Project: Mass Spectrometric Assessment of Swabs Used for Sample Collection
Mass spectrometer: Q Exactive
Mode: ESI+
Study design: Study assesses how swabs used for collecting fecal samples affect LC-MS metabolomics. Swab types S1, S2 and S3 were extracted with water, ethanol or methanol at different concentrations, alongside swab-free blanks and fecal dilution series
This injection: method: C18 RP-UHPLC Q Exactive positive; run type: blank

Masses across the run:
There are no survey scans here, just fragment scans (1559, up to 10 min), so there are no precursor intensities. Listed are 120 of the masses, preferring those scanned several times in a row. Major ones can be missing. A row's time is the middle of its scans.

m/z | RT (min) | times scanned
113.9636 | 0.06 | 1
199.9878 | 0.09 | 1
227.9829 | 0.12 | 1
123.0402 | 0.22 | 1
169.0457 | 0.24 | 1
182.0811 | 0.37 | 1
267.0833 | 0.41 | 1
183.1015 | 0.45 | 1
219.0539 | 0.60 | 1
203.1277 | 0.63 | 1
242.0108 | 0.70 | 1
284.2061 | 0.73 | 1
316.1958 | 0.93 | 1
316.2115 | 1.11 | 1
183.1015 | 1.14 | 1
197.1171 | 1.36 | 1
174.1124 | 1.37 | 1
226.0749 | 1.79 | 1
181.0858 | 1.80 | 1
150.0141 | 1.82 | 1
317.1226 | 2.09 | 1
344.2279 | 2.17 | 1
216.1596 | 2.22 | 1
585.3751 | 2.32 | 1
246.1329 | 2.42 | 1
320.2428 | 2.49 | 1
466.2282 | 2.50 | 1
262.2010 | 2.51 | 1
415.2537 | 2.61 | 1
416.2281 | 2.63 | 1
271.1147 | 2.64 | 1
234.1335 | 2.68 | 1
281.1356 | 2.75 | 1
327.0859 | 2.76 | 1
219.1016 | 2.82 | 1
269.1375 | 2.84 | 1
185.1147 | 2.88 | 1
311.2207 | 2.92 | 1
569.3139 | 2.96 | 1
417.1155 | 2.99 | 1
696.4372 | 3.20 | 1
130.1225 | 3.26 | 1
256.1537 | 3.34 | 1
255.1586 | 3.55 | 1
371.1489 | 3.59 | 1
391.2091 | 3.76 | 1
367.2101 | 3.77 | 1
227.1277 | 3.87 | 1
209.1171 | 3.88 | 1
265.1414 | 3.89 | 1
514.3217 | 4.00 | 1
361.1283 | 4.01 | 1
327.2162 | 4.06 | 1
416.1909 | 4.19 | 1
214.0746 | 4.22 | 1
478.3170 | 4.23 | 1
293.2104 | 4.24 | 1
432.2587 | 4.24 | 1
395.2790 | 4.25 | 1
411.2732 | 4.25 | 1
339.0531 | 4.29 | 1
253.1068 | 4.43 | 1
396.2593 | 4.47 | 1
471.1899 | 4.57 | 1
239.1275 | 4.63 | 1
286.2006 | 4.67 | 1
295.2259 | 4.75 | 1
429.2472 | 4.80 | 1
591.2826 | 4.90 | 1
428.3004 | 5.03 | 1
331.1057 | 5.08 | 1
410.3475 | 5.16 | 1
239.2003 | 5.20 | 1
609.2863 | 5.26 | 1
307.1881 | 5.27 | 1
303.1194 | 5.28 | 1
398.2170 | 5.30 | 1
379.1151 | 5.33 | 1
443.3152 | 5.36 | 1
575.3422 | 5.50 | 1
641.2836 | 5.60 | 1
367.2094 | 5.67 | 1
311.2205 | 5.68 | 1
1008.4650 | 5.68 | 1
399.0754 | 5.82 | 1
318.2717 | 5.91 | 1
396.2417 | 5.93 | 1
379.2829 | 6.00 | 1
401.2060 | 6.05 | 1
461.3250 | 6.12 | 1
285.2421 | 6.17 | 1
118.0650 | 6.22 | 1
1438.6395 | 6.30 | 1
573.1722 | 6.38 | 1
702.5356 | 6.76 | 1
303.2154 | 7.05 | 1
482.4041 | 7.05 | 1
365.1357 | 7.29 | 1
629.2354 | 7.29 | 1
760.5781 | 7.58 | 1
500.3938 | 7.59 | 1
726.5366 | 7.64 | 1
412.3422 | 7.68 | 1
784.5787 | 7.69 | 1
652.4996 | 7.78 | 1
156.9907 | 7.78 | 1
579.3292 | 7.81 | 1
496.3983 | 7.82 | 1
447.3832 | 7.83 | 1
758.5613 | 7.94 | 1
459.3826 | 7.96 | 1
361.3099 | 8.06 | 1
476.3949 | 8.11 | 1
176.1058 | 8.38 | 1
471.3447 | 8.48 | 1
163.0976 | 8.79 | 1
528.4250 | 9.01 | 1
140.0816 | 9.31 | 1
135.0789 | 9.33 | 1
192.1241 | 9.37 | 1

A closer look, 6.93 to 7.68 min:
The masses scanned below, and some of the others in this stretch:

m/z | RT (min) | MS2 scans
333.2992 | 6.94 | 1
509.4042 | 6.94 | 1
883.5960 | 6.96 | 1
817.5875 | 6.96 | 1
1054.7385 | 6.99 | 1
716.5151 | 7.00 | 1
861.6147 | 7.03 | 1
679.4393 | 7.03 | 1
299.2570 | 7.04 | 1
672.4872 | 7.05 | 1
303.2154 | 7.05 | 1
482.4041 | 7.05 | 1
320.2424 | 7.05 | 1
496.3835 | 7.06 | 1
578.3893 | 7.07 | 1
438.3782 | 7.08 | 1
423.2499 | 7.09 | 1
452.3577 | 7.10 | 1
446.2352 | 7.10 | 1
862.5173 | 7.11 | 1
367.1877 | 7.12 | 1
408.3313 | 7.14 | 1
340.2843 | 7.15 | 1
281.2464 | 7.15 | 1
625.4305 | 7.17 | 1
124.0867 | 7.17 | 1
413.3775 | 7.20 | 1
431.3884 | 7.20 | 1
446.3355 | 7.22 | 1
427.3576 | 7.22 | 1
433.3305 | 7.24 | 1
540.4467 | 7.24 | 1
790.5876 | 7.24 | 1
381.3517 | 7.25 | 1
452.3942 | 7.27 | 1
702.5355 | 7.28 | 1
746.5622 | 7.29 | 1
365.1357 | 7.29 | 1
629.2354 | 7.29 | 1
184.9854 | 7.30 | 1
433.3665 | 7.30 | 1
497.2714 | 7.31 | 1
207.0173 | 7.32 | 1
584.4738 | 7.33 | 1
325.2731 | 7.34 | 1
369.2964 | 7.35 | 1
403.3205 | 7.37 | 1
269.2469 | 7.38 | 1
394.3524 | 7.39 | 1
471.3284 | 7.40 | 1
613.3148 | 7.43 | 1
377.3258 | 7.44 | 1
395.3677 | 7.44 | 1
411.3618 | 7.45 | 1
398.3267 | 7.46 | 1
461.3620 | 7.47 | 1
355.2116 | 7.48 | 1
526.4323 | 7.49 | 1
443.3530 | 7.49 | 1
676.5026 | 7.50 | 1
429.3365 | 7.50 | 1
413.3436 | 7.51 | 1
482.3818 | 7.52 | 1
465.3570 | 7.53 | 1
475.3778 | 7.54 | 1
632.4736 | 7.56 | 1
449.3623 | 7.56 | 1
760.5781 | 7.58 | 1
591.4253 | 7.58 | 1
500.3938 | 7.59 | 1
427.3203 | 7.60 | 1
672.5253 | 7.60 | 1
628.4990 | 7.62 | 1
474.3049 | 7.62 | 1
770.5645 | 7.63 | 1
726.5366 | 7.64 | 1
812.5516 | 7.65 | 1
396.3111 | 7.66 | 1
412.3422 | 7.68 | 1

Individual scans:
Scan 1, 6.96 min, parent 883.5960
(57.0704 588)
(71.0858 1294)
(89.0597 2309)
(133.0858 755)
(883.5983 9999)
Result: Ion C43H88NaO16+, likely [M+Na]+ of C43H88O16; structure open. Another ion of the same compound would help confirm this.
Peak assignments: 57.0704 C4H9+ | 71.0858 C5H11+ | 89.0597 C4H9O2+ | 133.0858 C6H13O3+ | 883.5983 C43H88NaO16+ precursor

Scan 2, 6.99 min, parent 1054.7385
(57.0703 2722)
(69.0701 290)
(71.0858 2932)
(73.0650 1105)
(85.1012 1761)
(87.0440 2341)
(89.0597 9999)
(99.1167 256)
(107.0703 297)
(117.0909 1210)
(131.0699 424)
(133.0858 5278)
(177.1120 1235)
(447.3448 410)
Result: Best ion formula, uncertain: C51H108NO20+.
Peak assignments: 57.0703 C4H9+ | 71.0858 C5H11+ | 73.0650 C4H9O+ | 85.1012 C6H13+ | 87.0440 C4H7O2+ | 89.0597 C4H9O2+ | 117.0909 C6H13O2+ | 131.0699 C6H11O3+ | 133.0858 C6H13O3+ | 177.1120 C8H17O4+ | 447.3448 C28H47O4+
Ranked candidates for C51H104O20 [M+NH4]+: 0.24 CCCCCCCCCCCCCOCCOCCOCCOCCOCCOCCOCCOCCOCCOCCOCCOCCOCCOCCOCCOCCOCCOCCOCCO | 0.05 CC(C)CCCCCCCCCCOCCOCCOCCOCCOCCOCCOCCOCCOCCOCCOCCOCCOCCOCCOCCOCCOCCOCCOCCO | 0.71 not listed

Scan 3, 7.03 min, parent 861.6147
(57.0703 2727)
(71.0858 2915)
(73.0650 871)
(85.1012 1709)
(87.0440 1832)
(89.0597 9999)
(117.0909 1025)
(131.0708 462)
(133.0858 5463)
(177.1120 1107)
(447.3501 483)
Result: Elutes with scan 1, and the two masses fit one molecule, C43H88O16, as [M+Na]+ there and [M+H]+ here. Tentatively CCCCCCCCCCCCCOCCOCCOCCOCCOCCOCCOCCOCCOCCOCCOCCOCCOCCOCCOCCO or a related isomer (C43H88O16, [M+H]+).
Peak assignments: 57.0703 C4H9+ | 71.0858 C5H11+ | 73.0650 C4H9O+ | 85.1012 C6H13+ | 87.0440 C4H7O2+ | 89.0597 C4H9O2+ | 117.0909 C6H13O2+ | 131.0708 C6H11O3+ | 133.0858 C6H13O3+ | 177.1120 C8H17O4+

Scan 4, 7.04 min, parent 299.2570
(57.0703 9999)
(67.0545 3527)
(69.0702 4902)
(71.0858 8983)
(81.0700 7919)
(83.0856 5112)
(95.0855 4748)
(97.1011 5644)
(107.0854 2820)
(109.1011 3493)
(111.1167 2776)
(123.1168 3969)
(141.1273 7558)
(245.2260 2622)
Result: Composition C18H35O3+; not identified further. Class: Fatty Acyls.
Peak assignments: 57.0703 C4H9+ | 67.0545 C5H7+ | 69.0702 C5H9+ | 71.0858 C5H11+ | 81.0700 C6H9+ | 83.0856 C6H11+ | 95.0855 C7H11+ | 97.1011 C7H13+ | 107.0854 C8H11+ | 109.1011 C8H13+ | 111.1167 C8H15+ | 123.1168 C9H15+ | 141.1273 C9H17O+ | 245.2260 C18H29+

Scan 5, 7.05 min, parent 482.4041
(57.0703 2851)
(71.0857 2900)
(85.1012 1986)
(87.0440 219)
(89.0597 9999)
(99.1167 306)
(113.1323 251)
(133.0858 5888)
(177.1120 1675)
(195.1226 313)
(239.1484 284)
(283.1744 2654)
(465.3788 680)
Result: Ion C25H56NO7+, likely [M+NH4]+ of C25H52O7; structure open. Class: Organooxygen compounds.
Peak assignments: 57.0703 C4H9+ | 71.0857 C5H11+ | 85.1012 C6H13+ | 283.1744 C12H27O7+ | 465.3788 C25H53O7+

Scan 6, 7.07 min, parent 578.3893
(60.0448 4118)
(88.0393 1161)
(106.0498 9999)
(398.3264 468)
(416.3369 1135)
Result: Candidate ion formulas, none certain: C29H56NO10+, score 0.86. If C29H56NO10+: assigned ions: 416.3369 C23H46NO5+, 398.3264 C23H44NO4+. Precursor loses C6H10O5 to 416.3369.

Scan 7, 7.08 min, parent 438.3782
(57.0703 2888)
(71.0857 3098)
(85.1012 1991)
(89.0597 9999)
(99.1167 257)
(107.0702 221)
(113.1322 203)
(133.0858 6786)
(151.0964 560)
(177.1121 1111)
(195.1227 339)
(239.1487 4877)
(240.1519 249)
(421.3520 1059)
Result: Ion C23H52NO6+, likely [M+NH4]+ of C23H48O6; structure open.
Peak assignments: 57.0703 C4H9+ | 71.0857 C5H11+ | 85.1012 C6H13+ | 151.0964 C6H15O4+ | 239.1487 C10H23O6+ | 421.3520 C23H49O6+

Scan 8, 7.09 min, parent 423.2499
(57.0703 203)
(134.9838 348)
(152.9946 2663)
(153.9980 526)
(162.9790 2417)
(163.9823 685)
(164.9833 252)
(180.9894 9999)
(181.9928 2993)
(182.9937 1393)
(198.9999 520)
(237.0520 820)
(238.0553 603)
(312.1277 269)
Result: Tentatively dibutyl 2-dibutoxyphosphorylbutanedioate, CCCCOC(=O)CC(C(=O)OCCCC)P(=O)(OCCCC)OCCCC (C20H39O7P, [M+H]+). A better scan would help confirm this.
Peak assignments: 152.9946 C3H6O5P+ | 162.9790 C4H4O5P+ | 180.9894 C4H6O6P+ | 198.9999 C4H8O7P+ | 237.0520 C8H14O6P+
Ranked candidates for C20H39O7P [M+H]+: 0.58 dibutyl 2-dibutoxyphosphorylbutanedioate, CCCCOC(=O)CC(C(=O)OCCCC)P(=O)(OCCCC)OCCCC | 0.42 not listed

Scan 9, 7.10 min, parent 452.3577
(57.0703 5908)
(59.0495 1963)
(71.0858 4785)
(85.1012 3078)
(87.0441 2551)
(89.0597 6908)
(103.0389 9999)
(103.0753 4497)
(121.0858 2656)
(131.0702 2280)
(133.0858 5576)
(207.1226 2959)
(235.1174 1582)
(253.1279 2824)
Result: Ion C23H50NO7+, likely [M+NH4]+ of C23H46O7; structure open.
Peak assignments: 57.0703 C4H9+ | 59.0495 C3H7O+ | 71.0858 C5H11+ | 85.1012 C6H13+ | 87.0441 C4H7O2+ | 89.0597 C4H9O2+ | 103.0389 C4H7O3+ | 103.0753 C5H11O2+ | 121.0858 C5H13O3+ | 131.0702 C6H11O3+ | 133.0858 C6H13O3+ | 207.1226 C9H19O5+ | 235.1174 C10H19O6+ | 253.1279 C10H21O7+

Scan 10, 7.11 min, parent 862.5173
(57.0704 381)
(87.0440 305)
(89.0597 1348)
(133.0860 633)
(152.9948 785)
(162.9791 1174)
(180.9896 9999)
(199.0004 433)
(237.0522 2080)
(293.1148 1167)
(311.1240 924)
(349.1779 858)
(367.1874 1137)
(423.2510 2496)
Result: Elutes with scan 8, and together they fit one molecule, C20H39O7P, as [M+H]+ there and [2M+NH4]+ here. So this ion is probably C40H82NO14P2+.
Peak assignments: 89.0597 C4H9O2+ | 133.0860 C6H13O3+ | 152.9948 C3H6O5P+ | 162.9791 C4H4O5P+ | 180.9896 C4H6O6P+ | 199.0004 C4H8O7P+ | 237.0522 C8H14O6P+ | 293.1148 C12H22O6P+ | 311.1240 C12H24O7P+ | 367.1874 C16H32O7P+

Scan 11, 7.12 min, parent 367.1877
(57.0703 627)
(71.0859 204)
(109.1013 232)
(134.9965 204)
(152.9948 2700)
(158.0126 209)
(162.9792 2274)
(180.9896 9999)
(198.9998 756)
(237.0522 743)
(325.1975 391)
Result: Ion C16H32O7P+, likely [M+H]+ of C16H31O7P; structure open. Class: Organic phosphonic acids and derivatives.
Peak assignments: 57.0703 C4H9+ | 152.9948 C3H6O5P+ | 162.9792 C4H4O5P+ | 180.9896 C4H6O6P+ | 198.9998 C4H8O7P+ | 237.0522 C8H14O6P+
Ranked candidates for C16H31O7P [M+H]+: 0.07 CCCCOC(=O)CC(C(=O)O)P(=O)(OCCCC)OCCCC (in silico) | 0.05 CCCCOC(=O)CC(C(=O)OCCCC)P(=O)(OCC)OCC (in silico) | 0.88 not listed

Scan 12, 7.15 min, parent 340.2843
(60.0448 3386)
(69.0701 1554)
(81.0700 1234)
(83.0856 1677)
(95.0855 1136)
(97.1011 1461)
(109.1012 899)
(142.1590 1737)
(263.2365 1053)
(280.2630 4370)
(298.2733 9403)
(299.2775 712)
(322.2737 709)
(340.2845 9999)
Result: Ion C20H38NO3+, likely [M+H]+ of C20H37NO3; structure open.
Peak assignments: 60.0448 C2H6NO+ | 69.0701 C5H9+ | 81.0700 C6H9+ | 83.0856 C6H11+ | 95.0855 C7H11+ | 97.1011 C7H13+ | 109.1012 C8H13+ | 142.1590 C9H20N+ | 263.2365 C18H31O+ | 280.2630 C18H34NO+ | 298.2733 C18H36NO2+ | 322.2737 C20H36NO2+ | 340.2845 C20H38NO3+ precursor

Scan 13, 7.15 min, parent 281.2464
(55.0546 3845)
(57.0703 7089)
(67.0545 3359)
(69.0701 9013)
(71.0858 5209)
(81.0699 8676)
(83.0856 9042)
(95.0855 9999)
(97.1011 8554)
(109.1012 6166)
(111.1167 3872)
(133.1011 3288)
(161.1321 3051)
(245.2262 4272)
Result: Composition C18H33O2+; not identified further. Class: Fatty Acyls.
Peak assignments: 55.0546 C4H7+ | 57.0703 C4H9+ | 67.0545 C5H7+ | 69.0701 C5H9+ | 71.0858 C5H11+ | 81.0699 C6H9+ | 83.0856 C6H11+ | 95.0855 C7H11+ | 97.1011 C7H13+ | 109.1012 C8H13+ | 111.1167 C8H15+ | 133.1011 C10H13+ | 245.2262 C18H29+

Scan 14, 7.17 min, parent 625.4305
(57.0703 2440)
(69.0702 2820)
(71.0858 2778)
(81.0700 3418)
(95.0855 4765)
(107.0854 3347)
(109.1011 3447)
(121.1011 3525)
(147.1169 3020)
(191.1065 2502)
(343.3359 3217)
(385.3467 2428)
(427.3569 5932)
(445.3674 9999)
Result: Ion C35H61O9+, likely [M+H]+ of C35H60O9; structure open.
Peak assignments: 57.0703 C4H9+ | 69.0702 C5H9+ | 71.0858 C5H11+ | 81.0700 C6H9+ | 95.0855 C7H11+ | 107.0854 C8H11+ | 109.1011 C8H13+ | 121.1011 C9H13+ | 147.1169 C11H15+ | 191.1065 C12H15O2+ | 343.3359 C25H43+ | 385.3467 C27H45O+ | 427.3569 C29H47O2+ | 445.3674 C29H49O3+

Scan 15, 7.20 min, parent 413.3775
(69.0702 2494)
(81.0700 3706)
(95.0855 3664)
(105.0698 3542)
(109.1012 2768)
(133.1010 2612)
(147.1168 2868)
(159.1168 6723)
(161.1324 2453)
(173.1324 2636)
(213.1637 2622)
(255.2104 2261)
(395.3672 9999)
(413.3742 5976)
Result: Level 4: C29H49O+.
Peak assignments: 69.0702 C5H9+ | 81.0700 C6H9+ | 95.0855 C7H11+ | 105.0698 C8H9+ | 109.1012 C8H13+ | 133.1010 C10H13+ | 147.1168 C11H15+ | 159.1168 C12H15+ | 161.1324 C12H17+ | 173.1324 C13H17+ | 213.1637 C16H21+ | 255.2104 C19H27+ | 395.3672 C29H47+ | 413.3742 C29H49O+ precursor

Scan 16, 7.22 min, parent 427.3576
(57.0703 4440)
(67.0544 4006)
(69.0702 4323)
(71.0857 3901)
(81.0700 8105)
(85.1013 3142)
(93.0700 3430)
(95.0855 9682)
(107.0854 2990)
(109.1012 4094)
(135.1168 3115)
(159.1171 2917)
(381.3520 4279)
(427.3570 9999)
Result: Composition C29H47O2+; not identified further.
Peak assignments: 57.0703 C4H9+ | 67.0544 C5H7+ | 69.0702 C5H9+ | 71.0857 C5H11+ | 81.0700 C6H9+ | 85.1013 C6H13+ | 93.0700 C7H9+ | 95.0855 C7H11+ | 107.0854 C8H11+ | 109.1012 C8H13+ | 135.1168 C10H15+ | 159.1171 C12H15+ | 381.3520 C28H45+ | 427.3570 C29H47O2+ precursor

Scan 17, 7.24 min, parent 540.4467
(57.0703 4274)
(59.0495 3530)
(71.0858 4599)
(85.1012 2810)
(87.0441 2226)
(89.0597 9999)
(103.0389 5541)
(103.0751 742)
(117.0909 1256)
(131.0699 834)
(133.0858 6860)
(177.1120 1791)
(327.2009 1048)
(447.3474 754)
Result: Ion C28H62NO8+, likely [M+NH4]+ of C28H58O8; structure open.
Peak assignments: 57.0703 C4H9+ | 59.0495 C3H7O+ | 71.0858 C5H11+ | 85.1012 C6H13+ | 87.0441 C4H7O2+ | 103.0389 C4H7O3+ | 103.0751 C5H11O2+ | 117.0909 C6H13O2+ | 131.0699 C6H11O3+ | 327.2009 C14H31O8+
Ranked candidates for C28H58O8 [M+NH4]+: 0.48 CCCCCCCCCCCCCCOCCOCCOCCOCCOCCOCCOCCO | 0.52 not listed

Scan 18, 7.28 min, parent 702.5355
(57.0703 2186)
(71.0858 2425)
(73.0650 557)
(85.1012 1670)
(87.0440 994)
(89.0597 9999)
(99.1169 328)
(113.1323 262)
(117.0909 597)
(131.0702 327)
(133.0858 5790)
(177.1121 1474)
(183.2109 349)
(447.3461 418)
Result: Ion C35H76NO12+, likely [M+NH4]+ of C35H72O12; structure open.
Peak assignments: 57.0703 C4H9+ | 71.0858 C5H11+ | 73.0650 C4H9O+ | 85.1012 C6H13+ | 87.0440 C4H7O2+ | 89.0597 C4H9O2+ | 117.0909 C6H13O2+ | 133.0858 C6H13O3+ | 177.1121 C8H17O4+

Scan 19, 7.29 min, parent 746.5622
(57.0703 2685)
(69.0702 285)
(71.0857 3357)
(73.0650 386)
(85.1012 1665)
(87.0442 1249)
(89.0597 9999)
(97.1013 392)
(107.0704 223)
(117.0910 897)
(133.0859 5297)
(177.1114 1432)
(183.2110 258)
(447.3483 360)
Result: Ion C37H80NO13+, likely [M+NH4]+ of C37H76O13; structure open. Class: Organooxygen compounds.
Peak assignments: 57.0703 C4H9+ | 71.0857 C5H11+ | 85.1012 C6H13+ | 87.0442 C4H7O2+ | 89.0597 C4H9O2+ | 117.0910 C6H13O2+ | 133.0859 C6H13O3+ | 177.1114 C8H17O4+

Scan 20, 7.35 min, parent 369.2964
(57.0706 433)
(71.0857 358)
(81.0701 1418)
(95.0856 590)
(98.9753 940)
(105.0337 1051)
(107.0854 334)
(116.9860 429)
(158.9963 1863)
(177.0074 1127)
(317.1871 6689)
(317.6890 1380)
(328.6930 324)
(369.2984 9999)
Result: Low-mass fragments fit 95.0856 C7H11+, 81.0701 C6H9+, 71.0857 C5H11+, 57.0706 C4H9+.

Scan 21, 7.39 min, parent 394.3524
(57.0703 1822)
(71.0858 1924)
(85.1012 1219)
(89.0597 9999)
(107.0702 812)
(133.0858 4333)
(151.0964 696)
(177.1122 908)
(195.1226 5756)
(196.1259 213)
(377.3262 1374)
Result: Ion C21H48NO5+, likely [M+NH4]+ of C21H44O5; structure open.
Peak assignments: 57.0703 C4H9+ | 71.0858 C5H11+ | 85.1012 C6H13+ | 107.0702 C4H11O3+ | 151.0964 C6H15O4+ | 195.1226 C8H19O5+ | 377.3262 C21H45O5+

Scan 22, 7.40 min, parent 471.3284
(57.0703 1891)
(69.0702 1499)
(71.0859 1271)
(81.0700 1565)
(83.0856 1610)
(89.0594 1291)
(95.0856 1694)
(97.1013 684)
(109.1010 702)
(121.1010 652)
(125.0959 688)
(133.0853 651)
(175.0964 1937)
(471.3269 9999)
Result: Best ion formula, uncertain: C30H45O4+. What was isolated is the M+2 isotope of that ion.

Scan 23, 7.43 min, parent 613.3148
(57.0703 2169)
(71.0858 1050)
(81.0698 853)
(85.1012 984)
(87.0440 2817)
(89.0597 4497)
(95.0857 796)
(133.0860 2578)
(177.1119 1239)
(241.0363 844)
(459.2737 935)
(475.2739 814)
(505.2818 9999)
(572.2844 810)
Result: Low-mass fragments fit 133.0860 C6H13O3+, 95.0857 C7H11+, 89.0597 C4H9O2+, 87.0440 C4H7O2+, 85.1012 C6H13+, 81.0698 C6H9+, 71.0858 C5H11+, 57.0703 C4H9+. Commonly read as 133.0860 (polyethylene glycol unit), 89.0597 (polyethylene glycol unit), though other structures fit.

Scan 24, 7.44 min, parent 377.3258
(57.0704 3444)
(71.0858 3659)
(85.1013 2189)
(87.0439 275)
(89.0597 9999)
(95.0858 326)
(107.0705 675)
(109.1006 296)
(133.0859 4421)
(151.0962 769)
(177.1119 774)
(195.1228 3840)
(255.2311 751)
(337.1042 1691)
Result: Comes out with scan 21, and the two masses fit one molecule, C21H44O5, as [M+NH4]+ there and [M+H]+ here. Tentatively 2-[2-[2-(2-tridecoxyethoxy)ethoxy]ethoxy]ethanol, CCCCCCCCCCCCCOCCOCCOCCOCCO or a related isomer (C21H44O5, [M+H]+).
Peak assignments: 57.0704 C4H9+ | 71.0858 C5H11+ | 85.1013 C6H13+ | 107.0705 C4H11O3+ | 151.0962 C6H15O4+ | 195.1228 C8H19O5+

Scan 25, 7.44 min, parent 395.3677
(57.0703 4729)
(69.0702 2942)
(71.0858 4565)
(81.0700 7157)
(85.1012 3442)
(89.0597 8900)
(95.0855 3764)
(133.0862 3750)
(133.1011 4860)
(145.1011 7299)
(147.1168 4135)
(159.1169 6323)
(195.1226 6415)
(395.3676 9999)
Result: Best ion formula, uncertain: C29H47+.
Peak assignments: 57.0703 C4H9+ | 69.0702 C5H9+ | 71.0858 C5H11+ | 81.0700 C6H9+ | 85.1012 C6H13+ | 95.0855 C7H11+ | 133.1011 C10H13+ | 145.1011 C11H13+ | 147.1168 C11H15+ | 159.1169 C12H15+ | 395.3676 C29H47+ precursor

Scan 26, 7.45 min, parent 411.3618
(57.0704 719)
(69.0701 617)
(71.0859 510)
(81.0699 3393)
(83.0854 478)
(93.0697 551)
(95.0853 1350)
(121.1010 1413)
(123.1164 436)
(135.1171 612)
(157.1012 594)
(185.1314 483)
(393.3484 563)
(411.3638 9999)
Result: Composition C29H47O+; not identified further.
Peak assignments: 57.0704 C4H9+ | 69.0701 C5H9+ | 71.0859 C5H11+ | 81.0699 C6H9+ | 83.0854 C6H11+ | 93.0697 C7H9+ | 95.0853 C7H11+ | 121.1010 C9H13+ | 123.1164 C9H15+ | 135.1171 C10H15+ | 157.1012 C12H13+ | 411.3638 C29H47O+ precursor

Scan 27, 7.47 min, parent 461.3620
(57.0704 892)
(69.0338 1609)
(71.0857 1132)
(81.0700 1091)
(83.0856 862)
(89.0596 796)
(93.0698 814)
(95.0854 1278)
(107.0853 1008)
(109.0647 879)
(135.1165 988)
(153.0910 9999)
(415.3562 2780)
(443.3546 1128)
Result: Composition C29H49O4+; not identified further.
Peak assignments: 57.0704 C4H9+ | 69.0338 C4H5O+ | 71.0857 C5H11+ | 81.0700 C6H9+ | 83.0856 C6H11+ | 93.0698 C7H9+ | 95.0854 C7H11+ | 107.0853 C8H11+ | 109.0647 C7H9O+ | 135.1165 C10H15+ | 153.0910 C9H13O2+ | 415.3562 C28H47O2+

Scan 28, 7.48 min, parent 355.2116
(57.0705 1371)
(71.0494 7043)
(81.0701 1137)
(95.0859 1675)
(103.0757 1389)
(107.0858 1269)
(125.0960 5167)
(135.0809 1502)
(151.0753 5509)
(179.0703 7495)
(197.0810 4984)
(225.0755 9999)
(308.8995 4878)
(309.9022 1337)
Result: Ion C19H31O6+, likely [M+H]+ of C19H30O6; structure open.
Peak assignments: 57.0705 C4H9+ | 71.0494 C4H7O+ | 81.0701 C6H9+ | 95.0859 C7H11+ | 103.0757 C5H11O2+ | 107.0858 C8H11+ | 125.0960 C8H13O+ | 135.0809 C9H11O+ | 151.0753 C9H11O2+ | 179.0703 C10H11O3+ | 197.0810 C10H13O4+ | 225.0755 C11H13O5+

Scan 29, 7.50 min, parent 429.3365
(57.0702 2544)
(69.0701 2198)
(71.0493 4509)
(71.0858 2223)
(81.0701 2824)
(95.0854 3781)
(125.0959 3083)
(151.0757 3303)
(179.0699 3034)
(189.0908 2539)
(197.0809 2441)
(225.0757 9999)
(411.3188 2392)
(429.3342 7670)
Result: Composition C28H45O3+; not identified further. Class: Steroids and steroid derivatives.
Peak assignments: 57.0702 C4H9+ | 69.0701 C5H9+ | 71.0493 C4H7O+ | 71.0858 C5H11+ | 81.0701 C6H9+ | 95.0854 C7H11+ | 125.0959 C8H13O+ | 151.0757 C9H11O2+ | 179.0699 C10H11O3+ | 189.0908 C12H13O2+ | 429.3342 C28H45O3+ precursor

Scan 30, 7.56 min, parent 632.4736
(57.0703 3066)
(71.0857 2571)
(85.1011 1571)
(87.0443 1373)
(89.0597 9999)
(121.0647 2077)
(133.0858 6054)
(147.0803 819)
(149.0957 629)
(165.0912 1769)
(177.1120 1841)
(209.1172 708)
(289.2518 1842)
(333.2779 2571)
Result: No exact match. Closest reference: Nonoxynol-9, CCCCCCCCCc1ccc(OCCOCCOCCOCCOCCOCCOCCOCCOCCO)cc1 ([M+NH4]+ 634.4525), shifted by -1.9793 (+CH2 -O). 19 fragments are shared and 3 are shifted. So [M+NH4]+ of C34H62O9. The scaffold is a hypothesis.
Peak assignments: 57.0703 C4H9+ | 71.0857 C5H11+ | 85.1011 C6H13+ | 87.0443 C4H7O2+ | 121.0647 C8H9O+ | 147.0803 C10H11O+ | 149.0957 C10H13O+ | 165.0912 C10H13O2+ | 209.1172 C12H17O3+ | 289.2518 C20H33O+ | 333.2779 C22H37O2+

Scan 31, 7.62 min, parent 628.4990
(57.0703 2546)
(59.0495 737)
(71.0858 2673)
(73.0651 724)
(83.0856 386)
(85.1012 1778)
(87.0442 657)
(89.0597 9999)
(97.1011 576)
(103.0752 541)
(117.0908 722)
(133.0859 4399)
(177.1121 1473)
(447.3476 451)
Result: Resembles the [M+NH4]+ spectrum of Polidocanol (CCCCCCCCCCCCOCCOCCOCCOCCOCCOCCOCCOCCOCCO, m/z 600.4681); the precursor differs by +C2H4. (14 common, 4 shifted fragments) So [M+NH4]+ of C32H66O10. Most simply C2H4 more (chain two carbons longer, or two methyls), position undetermined. The formula is firmer than the structure.
Peak assignments: 57.0703 C4H9+ | 71.0858 C5H11+ | 73.0651 C4H9O+ | 83.0856 C6H11+ | 85.1012 C6H13+ | 87.0442 C4H7O2+ | 89.0597 C4H9O2+ | 97.1011 C7H13+ | 117.0908 C6H13O2+ | 133.0859 C6H13O3+ | 177.1121 C8H17O4+

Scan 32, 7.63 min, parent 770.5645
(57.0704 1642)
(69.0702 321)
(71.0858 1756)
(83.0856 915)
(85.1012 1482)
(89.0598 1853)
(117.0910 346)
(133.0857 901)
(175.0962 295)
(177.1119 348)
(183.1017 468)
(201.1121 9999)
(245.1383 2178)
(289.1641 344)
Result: Low-mass fragments fit 89.0598 C4H9O2+, 85.1012 C6H13+, 83.0856 C6H11+, 71.0858 C5H11+, 57.0704 C4H9+. Commonly read as 89.0598 (polyethylene glycol unit), though other structures fit.

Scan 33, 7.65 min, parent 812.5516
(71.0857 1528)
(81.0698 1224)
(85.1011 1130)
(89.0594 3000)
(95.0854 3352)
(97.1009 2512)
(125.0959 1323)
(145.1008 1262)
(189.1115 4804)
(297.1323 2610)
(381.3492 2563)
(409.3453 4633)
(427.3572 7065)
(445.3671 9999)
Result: Low-mass fragments fit 145.1008 C11H13+, 97.1009 C7H13+, 95.0854 C7H11+, 89.0594 C4H9O2+, 85.1011 C6H13+, 81.0698 C6H9+, 71.0857 C5H11+. Commonly read as 89.0594 (polyethylene glycol unit), though other structures fit.

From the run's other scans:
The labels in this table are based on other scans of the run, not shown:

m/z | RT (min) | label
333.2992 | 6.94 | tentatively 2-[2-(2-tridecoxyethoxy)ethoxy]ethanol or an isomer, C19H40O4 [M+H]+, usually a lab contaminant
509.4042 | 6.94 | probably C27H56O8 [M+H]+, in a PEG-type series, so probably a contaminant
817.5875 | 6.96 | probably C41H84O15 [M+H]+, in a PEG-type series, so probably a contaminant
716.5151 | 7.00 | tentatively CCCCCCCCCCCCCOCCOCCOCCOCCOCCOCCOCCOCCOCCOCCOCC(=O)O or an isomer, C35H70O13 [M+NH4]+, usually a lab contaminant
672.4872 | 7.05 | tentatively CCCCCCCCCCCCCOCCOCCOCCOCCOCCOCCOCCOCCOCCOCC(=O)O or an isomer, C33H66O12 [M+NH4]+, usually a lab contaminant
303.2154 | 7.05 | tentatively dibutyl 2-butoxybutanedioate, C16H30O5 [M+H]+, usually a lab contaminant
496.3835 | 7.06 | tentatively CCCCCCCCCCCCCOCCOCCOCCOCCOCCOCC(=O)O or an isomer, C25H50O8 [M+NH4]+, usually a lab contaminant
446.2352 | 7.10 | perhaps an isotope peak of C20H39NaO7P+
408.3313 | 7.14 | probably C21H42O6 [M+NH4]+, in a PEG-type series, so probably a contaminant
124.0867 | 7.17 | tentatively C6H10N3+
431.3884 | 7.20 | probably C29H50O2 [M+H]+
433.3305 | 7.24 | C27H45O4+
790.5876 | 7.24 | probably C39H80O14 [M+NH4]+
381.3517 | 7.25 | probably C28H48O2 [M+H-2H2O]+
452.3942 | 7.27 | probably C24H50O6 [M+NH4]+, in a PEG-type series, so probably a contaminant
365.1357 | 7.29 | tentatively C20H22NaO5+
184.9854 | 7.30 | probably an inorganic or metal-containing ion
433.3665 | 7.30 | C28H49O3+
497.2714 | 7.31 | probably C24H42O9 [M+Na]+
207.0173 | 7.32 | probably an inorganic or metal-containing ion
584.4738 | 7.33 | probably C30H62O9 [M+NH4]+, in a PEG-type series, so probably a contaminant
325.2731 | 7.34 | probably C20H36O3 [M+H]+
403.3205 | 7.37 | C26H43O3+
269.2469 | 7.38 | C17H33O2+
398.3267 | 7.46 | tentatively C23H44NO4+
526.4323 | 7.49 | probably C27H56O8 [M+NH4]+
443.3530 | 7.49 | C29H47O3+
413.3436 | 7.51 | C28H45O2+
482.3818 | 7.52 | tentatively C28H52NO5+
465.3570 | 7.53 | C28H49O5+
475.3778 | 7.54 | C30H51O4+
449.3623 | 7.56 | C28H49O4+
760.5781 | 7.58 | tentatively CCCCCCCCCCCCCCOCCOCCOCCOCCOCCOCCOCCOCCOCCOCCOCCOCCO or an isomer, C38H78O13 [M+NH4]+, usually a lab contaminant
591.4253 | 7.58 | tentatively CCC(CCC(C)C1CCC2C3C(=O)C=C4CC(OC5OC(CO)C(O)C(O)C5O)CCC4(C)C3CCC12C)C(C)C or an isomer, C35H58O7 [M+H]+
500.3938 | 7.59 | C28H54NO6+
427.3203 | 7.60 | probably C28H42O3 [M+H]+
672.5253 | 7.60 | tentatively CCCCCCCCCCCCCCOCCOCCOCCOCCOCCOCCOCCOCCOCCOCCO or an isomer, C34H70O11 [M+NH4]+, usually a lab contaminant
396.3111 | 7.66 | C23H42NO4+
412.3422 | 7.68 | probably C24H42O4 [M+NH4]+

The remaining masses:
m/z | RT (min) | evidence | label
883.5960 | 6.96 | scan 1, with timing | probably [M+Na]+ of the molecule that gives 861.6147 (C43H88O16), usually a lab contaminant
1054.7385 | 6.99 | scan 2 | tentatively C51H108NO20+
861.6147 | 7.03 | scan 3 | tentatively CCCCCCCCCCCCCOCCOCCOCCOCCOCCOCCOCCOCCOCCOCCOCCOCCOCCOCCOCCO or an isomer, C43H88O16 [M+H]+, usually a lab contaminant
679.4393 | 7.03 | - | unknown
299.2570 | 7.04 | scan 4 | C18H35O3+
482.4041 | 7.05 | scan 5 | probably C25H52O7 [M+NH4]+, in a PEG-type series, so probably a contaminant
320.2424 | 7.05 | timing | probably [M+NH4]+ of the molecule that gives 303.2154 (tentatively dibutyl 2-butoxybutanedioate), usually a lab contaminant
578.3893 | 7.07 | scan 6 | unknown
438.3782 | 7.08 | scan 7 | probably C23H48O6 [M+NH4]+, in a PEG-type series, so probably a contaminant
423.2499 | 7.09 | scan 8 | tentatively dibutyl 2-dibutoxyphosphorylbutanedioate, C20H39O7P [M+H]+, usually a lab contaminant
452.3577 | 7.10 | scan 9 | probably C23H46O7 [M+NH4]+, in a PEG-type series, so probably a contaminant
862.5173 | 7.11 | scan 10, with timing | probably [2M+NH4]+ of the molecule that gives 423.2499 (tentatively dibutyl 2-dibutoxyphosphorylbutanedioate), usually a lab contaminant
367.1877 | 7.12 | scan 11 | probably C16H31O7P [M+H]+
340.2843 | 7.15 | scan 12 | probably C20H37NO3 [M+H]+
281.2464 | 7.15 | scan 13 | C18H33O2+
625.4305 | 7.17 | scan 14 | probably C35H60O9 [M+H]+
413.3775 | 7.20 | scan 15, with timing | probably [M+H-H2O]+ of the molecule that gives 431.3884 (C29H50O2)
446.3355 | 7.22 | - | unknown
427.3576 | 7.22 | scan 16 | C29H47O2+
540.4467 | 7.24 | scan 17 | probably C28H58O8 [M+NH4]+, in a PEG-type series, so probably a contaminant
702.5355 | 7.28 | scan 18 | probably C35H72O12 [M+NH4]+
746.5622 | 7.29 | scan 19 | probably C37H76O13 [M+NH4]+
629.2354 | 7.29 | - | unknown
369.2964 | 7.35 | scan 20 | unknown
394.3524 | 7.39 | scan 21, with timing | probably [M+NH4]+ of the molecule that gives 377.3258 (C21H44O5), usually a lab contaminant
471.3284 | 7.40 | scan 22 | perhaps an isotope peak of C30H45O4+
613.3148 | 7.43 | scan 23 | unknown
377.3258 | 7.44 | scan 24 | tentatively 2-[2-[2-(2-tridecoxyethoxy)ethoxy]ethoxy]ethanol or an isomer, C21H44O5 [M+H]+, usually a lab contaminant
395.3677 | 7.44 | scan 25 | tentatively C29H47+
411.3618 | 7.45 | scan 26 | C29H47O+
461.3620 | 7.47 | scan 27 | C29H49O4+
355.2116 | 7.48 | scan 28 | probably C19H30O6 [M+H]+
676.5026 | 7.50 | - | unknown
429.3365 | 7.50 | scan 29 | C28H45O3+
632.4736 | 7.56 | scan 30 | probably C34H62O9 [M+NH4]+
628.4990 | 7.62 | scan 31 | probably C32H66O10 [M+NH4]+, in a PEG-type series, so probably a contaminant
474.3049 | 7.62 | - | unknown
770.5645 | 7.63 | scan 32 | unknown
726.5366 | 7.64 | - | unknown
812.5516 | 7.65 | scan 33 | unknown

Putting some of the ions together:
- At 7.03 min, 2 masses probably come from one molecule, tentatively CCCCCCCCCCCCCOCCOCCOCCOCCOCCOCCOCCOCCOCCOCCOCCOCCOCCOCCOCCO or an isomer (C43H88O16), usually a lab contaminant: 861.6147 [M+H]+ and 883.5960 [M+Na]+.
- At 7.05 min, 2 masses probably come from one molecule, tentatively dibutyl 2-butoxybutanedioate (C16H30O5), usually a lab contaminant: 303.2154 [M+H]+ and 320.2424 [M+NH4]+.
- At 7.09 min, 2 masses probably come from one molecule, tentatively dibutyl 2-dibutoxyphosphorylbutanedioate (C20H39O7P), usually a lab contaminant: 423.2499 [M+H]+ and 862.5173 [2M+NH4]+.
- At 7.20 min, 2 masses probably come from one molecule, C29H50O2: 431.3884 [M+H]+ and 413.3775 [M+H-H2O]+.
- At 7.44 min, 2 masses probably come from one molecule, tentatively 2-[2-[2-(2-tridecoxyethoxy)ethoxy]ethoxy]ethanol or an isomer (C21H44O5), usually a lab contaminant: 377.3258 [M+H]+ and 394.3524 [M+NH4]+.